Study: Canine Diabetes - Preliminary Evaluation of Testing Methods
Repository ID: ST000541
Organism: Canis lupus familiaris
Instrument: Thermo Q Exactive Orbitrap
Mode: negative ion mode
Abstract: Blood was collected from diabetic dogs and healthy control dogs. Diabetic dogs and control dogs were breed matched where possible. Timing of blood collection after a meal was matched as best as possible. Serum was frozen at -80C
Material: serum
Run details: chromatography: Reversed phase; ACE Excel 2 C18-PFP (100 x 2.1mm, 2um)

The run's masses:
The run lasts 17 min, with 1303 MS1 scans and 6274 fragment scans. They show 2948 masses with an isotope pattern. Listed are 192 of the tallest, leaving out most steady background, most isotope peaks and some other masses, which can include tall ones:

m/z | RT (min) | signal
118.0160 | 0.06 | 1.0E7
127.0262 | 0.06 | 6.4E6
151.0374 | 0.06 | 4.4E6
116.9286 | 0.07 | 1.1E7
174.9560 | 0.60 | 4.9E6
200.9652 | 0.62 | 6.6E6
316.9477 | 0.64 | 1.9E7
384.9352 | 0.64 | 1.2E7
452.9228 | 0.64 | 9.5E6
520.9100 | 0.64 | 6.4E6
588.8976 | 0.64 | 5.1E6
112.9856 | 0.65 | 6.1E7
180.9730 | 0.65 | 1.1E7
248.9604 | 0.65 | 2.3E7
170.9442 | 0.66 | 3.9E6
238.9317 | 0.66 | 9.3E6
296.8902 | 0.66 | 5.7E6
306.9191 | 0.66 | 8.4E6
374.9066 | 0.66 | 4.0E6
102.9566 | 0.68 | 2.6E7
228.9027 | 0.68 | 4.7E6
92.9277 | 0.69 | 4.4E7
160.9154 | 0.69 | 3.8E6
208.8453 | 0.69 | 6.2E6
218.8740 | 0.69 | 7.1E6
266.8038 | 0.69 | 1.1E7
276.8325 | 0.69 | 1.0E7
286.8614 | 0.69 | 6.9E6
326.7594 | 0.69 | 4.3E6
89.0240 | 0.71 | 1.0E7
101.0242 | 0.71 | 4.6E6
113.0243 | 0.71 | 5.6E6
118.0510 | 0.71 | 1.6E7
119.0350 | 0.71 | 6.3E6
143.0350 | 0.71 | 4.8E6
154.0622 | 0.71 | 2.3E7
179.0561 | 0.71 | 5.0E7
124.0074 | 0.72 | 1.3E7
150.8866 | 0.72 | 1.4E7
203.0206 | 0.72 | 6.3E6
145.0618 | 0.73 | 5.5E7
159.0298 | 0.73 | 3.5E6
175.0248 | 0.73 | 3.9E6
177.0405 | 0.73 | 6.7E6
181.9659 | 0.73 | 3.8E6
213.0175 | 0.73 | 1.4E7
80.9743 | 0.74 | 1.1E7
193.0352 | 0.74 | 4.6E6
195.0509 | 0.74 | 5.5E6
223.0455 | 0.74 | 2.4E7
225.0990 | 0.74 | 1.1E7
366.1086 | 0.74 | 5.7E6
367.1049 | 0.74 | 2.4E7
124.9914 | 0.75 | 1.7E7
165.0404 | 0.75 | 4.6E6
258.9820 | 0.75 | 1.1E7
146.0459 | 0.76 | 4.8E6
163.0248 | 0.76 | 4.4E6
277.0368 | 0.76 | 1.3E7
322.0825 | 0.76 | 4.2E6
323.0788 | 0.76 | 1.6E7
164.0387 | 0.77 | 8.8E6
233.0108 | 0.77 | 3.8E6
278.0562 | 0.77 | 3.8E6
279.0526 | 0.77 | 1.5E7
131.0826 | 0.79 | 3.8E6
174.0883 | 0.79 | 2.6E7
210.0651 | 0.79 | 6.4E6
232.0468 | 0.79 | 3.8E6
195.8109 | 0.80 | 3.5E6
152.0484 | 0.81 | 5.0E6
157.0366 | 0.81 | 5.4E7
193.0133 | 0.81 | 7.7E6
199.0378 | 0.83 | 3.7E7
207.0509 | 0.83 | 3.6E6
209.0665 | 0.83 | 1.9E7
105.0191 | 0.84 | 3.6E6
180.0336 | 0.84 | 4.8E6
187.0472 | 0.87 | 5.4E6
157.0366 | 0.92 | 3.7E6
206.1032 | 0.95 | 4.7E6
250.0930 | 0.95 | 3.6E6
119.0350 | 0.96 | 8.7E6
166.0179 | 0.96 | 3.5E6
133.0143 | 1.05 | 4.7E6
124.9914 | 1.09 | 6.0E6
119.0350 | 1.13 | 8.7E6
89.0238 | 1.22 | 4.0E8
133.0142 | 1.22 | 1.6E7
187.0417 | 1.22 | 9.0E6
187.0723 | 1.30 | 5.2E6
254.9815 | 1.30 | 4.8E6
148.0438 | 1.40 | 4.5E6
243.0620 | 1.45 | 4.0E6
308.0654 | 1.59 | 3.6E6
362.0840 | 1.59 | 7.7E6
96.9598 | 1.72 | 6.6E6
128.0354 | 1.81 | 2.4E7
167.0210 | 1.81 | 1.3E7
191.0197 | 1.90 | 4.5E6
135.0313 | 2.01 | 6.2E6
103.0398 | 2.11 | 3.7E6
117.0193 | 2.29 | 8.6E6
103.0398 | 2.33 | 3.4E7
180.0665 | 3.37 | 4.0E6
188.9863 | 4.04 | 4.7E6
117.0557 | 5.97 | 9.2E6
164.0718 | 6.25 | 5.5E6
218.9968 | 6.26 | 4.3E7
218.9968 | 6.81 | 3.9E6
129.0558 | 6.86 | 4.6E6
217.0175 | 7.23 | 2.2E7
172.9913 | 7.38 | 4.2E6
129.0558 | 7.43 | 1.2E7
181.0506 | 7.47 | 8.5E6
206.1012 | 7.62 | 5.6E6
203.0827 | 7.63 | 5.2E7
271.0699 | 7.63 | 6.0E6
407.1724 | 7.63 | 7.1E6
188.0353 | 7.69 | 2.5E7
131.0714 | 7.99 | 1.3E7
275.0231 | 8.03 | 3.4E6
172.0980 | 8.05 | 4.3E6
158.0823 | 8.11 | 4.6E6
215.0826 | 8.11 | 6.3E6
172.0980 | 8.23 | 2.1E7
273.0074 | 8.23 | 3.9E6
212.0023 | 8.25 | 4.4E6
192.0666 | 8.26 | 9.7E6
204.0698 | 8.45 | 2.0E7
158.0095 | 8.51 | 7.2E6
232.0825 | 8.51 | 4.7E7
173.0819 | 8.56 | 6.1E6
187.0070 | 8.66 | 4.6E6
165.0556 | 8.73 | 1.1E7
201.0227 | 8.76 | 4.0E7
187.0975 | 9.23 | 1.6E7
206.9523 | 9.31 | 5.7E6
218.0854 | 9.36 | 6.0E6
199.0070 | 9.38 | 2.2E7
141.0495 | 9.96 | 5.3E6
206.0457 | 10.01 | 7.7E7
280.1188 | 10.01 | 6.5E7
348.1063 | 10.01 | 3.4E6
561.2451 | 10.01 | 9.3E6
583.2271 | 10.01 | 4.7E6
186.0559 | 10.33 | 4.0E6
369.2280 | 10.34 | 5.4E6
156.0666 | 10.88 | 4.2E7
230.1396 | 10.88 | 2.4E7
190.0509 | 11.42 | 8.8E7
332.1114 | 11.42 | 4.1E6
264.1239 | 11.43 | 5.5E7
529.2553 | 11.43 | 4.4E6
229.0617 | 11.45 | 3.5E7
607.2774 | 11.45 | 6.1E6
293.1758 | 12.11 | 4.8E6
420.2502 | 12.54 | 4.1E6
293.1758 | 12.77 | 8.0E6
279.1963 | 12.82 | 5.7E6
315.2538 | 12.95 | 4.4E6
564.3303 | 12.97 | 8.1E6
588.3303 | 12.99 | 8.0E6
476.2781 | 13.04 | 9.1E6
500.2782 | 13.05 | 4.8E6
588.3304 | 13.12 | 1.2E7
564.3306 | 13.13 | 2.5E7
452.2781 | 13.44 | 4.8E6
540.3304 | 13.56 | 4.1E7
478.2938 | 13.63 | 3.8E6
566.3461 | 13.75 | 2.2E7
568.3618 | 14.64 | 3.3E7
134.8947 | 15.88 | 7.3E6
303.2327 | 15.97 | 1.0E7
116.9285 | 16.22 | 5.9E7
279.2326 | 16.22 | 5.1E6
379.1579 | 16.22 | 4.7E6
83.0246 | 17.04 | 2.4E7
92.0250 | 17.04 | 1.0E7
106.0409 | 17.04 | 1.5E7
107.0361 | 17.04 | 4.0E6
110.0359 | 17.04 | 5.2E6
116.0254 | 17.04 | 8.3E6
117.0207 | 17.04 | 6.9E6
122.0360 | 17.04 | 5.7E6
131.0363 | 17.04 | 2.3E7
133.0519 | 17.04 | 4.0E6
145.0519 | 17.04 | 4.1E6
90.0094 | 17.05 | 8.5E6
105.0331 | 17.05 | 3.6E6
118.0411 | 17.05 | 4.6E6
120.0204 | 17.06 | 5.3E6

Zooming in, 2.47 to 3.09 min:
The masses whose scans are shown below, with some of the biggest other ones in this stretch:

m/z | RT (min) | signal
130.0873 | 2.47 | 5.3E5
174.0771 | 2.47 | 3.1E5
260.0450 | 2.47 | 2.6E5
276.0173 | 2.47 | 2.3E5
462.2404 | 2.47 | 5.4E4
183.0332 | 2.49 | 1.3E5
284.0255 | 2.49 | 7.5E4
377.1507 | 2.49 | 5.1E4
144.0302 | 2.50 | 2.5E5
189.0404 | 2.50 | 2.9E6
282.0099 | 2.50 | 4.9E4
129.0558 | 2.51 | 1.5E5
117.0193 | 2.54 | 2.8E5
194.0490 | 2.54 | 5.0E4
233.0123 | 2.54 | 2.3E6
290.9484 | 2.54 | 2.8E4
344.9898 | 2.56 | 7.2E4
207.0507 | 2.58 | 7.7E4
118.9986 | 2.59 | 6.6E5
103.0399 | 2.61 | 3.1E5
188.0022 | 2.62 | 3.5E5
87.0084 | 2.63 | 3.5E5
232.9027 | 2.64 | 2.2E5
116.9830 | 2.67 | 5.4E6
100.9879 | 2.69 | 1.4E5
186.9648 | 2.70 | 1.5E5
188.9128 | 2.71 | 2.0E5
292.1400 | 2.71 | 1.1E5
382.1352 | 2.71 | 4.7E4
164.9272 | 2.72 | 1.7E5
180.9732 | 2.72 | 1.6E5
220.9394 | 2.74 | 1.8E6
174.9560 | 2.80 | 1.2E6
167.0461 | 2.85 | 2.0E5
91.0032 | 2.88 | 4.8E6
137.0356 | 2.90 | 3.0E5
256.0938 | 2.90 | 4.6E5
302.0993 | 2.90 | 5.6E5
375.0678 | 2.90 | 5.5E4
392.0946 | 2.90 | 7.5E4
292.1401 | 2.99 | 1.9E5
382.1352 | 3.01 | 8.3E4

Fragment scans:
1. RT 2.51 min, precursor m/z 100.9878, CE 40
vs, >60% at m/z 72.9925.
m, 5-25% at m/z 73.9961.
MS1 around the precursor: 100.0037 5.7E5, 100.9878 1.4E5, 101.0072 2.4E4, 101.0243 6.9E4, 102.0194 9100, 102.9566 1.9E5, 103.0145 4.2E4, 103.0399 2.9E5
C3HO4-; most likely C3H2O4 as [M-H]-. No structure assigned. (p = 0.93).
Ranked candidates:
- 0.13 4-hydroxyoxetane-2,3-dione, O=C1OC(O)C1=O as [M-H]-
- 0.09 2,3-Dioxopropanoic acid, O=CC(=O)C(=O)O as [M-H]-
- 0.06 2,5,6-trioxatricyclo[2.1.1.01,4]hexan-3-ol, OC1OC23OC12O3 as [M-H]-
- 0.04 formyl 2-oxoacetate, O=COC(=O)C=O as [M-H]-
- 0.03 Tartronic acid, O=C(O)C(O)C(=O)O as [M-H-H2O]-
- 0.65 none of these
Assigned peaks:
- 72.9925 = C2HO3- (CO lost)

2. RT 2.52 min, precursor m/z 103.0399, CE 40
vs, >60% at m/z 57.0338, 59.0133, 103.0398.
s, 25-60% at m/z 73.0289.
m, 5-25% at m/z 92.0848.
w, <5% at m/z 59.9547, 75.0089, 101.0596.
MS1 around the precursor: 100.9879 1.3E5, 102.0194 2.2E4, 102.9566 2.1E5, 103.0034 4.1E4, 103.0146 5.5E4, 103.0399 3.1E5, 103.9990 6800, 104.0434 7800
Composition C4H7O3-; not identified further. (p = 1.00).
Assigned peaks:
- 103.0398 = C4H7O3- (precursor)
- 73.0289 = C3H5O2- (CH2O lost)
- 59.0133 = C2H3O2- (C2H4O lost)
- 57.0338 = C3H5O- (CH2O2 lost)

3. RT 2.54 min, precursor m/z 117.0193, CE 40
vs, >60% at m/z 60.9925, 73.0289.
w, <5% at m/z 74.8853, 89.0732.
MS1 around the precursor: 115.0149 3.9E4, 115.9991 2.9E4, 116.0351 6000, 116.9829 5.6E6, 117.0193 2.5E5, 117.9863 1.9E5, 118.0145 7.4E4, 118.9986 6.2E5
Composition C4H5O4-; not identified further. (p = 0.99).
Assigned peaks:
- 73.0289 = C3H5O2- (CO2 lost)
- 60.9925 = CHO3- (C3H4O lost)

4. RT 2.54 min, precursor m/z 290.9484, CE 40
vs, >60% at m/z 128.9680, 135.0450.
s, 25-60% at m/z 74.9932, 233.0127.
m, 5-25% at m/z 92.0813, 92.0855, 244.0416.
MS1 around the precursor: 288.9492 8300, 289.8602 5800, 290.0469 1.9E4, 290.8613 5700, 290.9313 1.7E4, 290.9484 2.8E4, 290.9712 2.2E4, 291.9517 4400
Likely inorganic or metal-containing ion. This scan alone may not settle the call. (p = 0.78) The spectrum may be mixed.

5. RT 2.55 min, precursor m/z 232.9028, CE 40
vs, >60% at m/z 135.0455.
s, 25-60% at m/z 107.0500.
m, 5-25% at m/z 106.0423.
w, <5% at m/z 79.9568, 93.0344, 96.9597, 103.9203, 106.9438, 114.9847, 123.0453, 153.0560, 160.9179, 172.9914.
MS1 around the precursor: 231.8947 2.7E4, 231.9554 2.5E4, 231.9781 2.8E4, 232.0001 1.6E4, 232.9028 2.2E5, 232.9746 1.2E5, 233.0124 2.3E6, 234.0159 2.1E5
Likely inorganic or metal-containing ion. This scan alone may not settle the call. (p = 0.78) The spectrum may be mixed.

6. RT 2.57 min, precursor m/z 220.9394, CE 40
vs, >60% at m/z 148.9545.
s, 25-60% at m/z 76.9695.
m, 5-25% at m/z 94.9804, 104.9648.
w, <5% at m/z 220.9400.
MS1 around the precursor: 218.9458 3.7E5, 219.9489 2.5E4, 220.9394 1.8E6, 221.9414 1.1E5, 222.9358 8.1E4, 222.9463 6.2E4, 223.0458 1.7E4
Likely inorganic or metal-containing ion. (p = 0.80)

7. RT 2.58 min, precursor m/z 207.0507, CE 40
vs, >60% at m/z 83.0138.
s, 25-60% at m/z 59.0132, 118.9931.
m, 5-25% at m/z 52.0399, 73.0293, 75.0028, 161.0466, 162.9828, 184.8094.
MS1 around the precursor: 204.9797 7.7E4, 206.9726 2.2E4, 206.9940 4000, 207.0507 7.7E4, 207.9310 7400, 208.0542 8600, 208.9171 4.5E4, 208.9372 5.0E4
Composition C7H11O7-; not identified further. This scan alone may not settle the call. (p = 0.97).
Assigned peaks:
- 161.0466 = C6H9O5- (CH2O2 lost)
- 83.0138 = C4H3O2-
- 73.0293 = C3H5O2-
- 59.0132 = C2H3O2-

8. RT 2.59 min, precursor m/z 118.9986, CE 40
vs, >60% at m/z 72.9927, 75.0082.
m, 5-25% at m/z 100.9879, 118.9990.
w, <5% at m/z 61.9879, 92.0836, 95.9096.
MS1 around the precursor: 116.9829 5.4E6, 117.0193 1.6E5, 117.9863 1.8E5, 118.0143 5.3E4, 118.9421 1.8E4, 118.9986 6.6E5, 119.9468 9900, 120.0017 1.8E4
Composition C3H3O5-; not identified further. (p = 1.00).
Assigned peaks:
- 118.9990 = C3H3O5- (precursor)
- 100.9879 = C3HO4- (H2O lost)
- 75.0082 = C2H3O3- (CO2 lost)
- 72.9927 = C2HO3- (CH2O2 lost)

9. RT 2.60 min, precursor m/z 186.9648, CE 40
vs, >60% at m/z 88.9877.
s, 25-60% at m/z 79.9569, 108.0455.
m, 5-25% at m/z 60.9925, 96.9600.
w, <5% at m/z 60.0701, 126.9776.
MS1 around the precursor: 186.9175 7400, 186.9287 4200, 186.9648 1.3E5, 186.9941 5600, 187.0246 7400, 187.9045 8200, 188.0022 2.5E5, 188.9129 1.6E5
Neutral losses: H3PO4 to 88.9877.

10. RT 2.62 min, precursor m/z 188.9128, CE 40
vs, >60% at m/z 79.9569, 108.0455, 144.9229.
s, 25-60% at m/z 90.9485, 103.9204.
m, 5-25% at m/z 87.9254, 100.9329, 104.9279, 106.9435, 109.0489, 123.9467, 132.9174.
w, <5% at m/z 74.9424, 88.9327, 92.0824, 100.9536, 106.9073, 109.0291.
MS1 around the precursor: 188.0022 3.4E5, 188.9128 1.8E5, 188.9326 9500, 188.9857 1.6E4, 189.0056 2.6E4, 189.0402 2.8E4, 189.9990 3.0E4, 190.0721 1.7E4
Likely inorganic or metal-containing ion. (p = 0.80)

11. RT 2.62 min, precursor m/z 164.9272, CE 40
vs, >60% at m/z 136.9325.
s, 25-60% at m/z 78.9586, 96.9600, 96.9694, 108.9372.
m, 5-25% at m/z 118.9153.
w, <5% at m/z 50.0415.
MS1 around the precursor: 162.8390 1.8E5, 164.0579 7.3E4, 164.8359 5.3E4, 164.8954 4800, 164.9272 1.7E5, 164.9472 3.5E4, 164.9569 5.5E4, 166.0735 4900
Likely inorganic or metal-containing ion. (p = 0.80)

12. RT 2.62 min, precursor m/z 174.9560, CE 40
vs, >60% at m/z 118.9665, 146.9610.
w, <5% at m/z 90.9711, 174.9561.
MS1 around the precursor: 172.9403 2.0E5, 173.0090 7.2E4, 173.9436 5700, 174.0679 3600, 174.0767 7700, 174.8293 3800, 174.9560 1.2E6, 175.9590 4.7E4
Likely calcium adduct ion: CaC3H3O6-. (p = 0.89)

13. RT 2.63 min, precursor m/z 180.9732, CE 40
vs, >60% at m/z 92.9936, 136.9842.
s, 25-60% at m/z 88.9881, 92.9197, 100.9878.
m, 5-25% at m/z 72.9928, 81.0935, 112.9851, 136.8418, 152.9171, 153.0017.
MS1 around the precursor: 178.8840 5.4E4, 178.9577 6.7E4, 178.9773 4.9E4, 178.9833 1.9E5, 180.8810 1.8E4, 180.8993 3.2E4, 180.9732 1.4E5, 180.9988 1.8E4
Likely inorganic or metal-containing ion. (p = 0.80)

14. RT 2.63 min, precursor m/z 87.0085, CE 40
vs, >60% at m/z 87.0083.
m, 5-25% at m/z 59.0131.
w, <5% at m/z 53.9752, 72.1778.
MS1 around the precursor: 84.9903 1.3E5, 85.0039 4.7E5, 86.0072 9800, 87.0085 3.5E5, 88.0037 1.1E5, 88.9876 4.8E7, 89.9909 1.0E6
C3H3O3-; most likely C3H4O3 as [M-H]-. No structure assigned.

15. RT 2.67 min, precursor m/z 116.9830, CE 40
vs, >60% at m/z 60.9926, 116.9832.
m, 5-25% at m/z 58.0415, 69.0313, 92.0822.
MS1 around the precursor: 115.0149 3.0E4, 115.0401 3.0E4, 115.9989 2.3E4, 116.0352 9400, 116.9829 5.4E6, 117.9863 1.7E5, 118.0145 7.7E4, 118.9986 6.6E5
Composition C3HO5-; not identified further. (p = 1.00). Likely class: Carboxylic acids and derivatives. May be an in-source fragment.
Assigned peaks:
- 116.9832 = C3HO5- (precursor)
- 60.9926 = CHO3- (C2O2 lost)

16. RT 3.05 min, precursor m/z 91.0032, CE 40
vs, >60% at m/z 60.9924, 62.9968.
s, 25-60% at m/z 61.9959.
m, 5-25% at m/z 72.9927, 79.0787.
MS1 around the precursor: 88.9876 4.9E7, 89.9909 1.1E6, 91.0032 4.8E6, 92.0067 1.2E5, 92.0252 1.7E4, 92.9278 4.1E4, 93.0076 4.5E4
Neutral losses: H2O to 72.9927, CH2O to 60.9924.

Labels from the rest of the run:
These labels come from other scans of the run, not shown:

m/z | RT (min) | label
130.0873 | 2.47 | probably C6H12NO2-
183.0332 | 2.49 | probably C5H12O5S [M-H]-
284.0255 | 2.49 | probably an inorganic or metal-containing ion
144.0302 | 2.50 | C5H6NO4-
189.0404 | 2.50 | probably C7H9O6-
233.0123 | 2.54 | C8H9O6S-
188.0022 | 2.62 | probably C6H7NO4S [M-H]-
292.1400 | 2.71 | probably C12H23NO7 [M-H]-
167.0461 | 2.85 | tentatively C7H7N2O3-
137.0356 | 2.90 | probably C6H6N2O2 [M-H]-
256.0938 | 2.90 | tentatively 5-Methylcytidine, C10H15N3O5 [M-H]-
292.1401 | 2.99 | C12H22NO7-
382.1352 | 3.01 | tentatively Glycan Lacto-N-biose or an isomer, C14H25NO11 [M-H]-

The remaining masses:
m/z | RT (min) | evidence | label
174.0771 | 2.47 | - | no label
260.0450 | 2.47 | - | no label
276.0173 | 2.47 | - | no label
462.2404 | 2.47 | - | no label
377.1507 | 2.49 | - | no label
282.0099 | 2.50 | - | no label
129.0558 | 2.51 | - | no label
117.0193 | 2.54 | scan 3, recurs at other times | C4H5O4- (perhaps background, or a peak's tail)
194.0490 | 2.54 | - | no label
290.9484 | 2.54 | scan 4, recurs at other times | probably an inorganic or metal-containing ion (perhaps background, or a peak's tail)
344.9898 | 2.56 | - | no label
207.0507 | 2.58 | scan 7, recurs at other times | probably C7H11O7- (perhaps background, or a peak's tail)
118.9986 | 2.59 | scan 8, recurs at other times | C3H3O5- (perhaps background, or a peak's tail)
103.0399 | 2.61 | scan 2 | C4H7O3-
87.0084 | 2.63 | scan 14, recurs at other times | probably C3H4O3 [M-H]- (perhaps background, or a peak's tail)
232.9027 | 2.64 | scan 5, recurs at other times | probably an inorganic or metal-containing ion (perhaps background, or a peak's tail)
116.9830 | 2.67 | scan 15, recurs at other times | C3HO5- (perhaps background, or a peak's tail)
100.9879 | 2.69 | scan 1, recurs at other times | probably C3H2O4 [M-H]- (perhaps background, or a peak's tail)
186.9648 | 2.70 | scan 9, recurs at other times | no label (perhaps background, or a peak's tail)
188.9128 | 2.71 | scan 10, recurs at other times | probably an inorganic or metal-containing ion (perhaps background, or a peak's tail)
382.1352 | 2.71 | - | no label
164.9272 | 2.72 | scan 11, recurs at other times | probably an inorganic or metal-containing ion (perhaps background, or a peak's tail)
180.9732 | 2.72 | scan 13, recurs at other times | probably an inorganic or metal-containing ion (perhaps background, or a peak's tail)
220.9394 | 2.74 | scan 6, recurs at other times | probably an inorganic or metal-containing ion (perhaps background, or a peak's tail)
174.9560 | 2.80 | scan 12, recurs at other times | probably a calcium adduct ion (perhaps background, or a peak's tail)
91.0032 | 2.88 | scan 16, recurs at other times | no label (perhaps background, or a peak's tail)
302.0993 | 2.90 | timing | probably [M+HCOO]- of the molecule that gives 256.0938 (tentatively 5-Methylcytidine)
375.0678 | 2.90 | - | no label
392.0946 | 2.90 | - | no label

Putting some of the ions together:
- At 2.90 min, 2 masses probably come from one molecule, tentatively 5-Methylcytidine (C10H15N3O5): 256.0938 [M-H]- and 302.0993 [M+HCOO]-.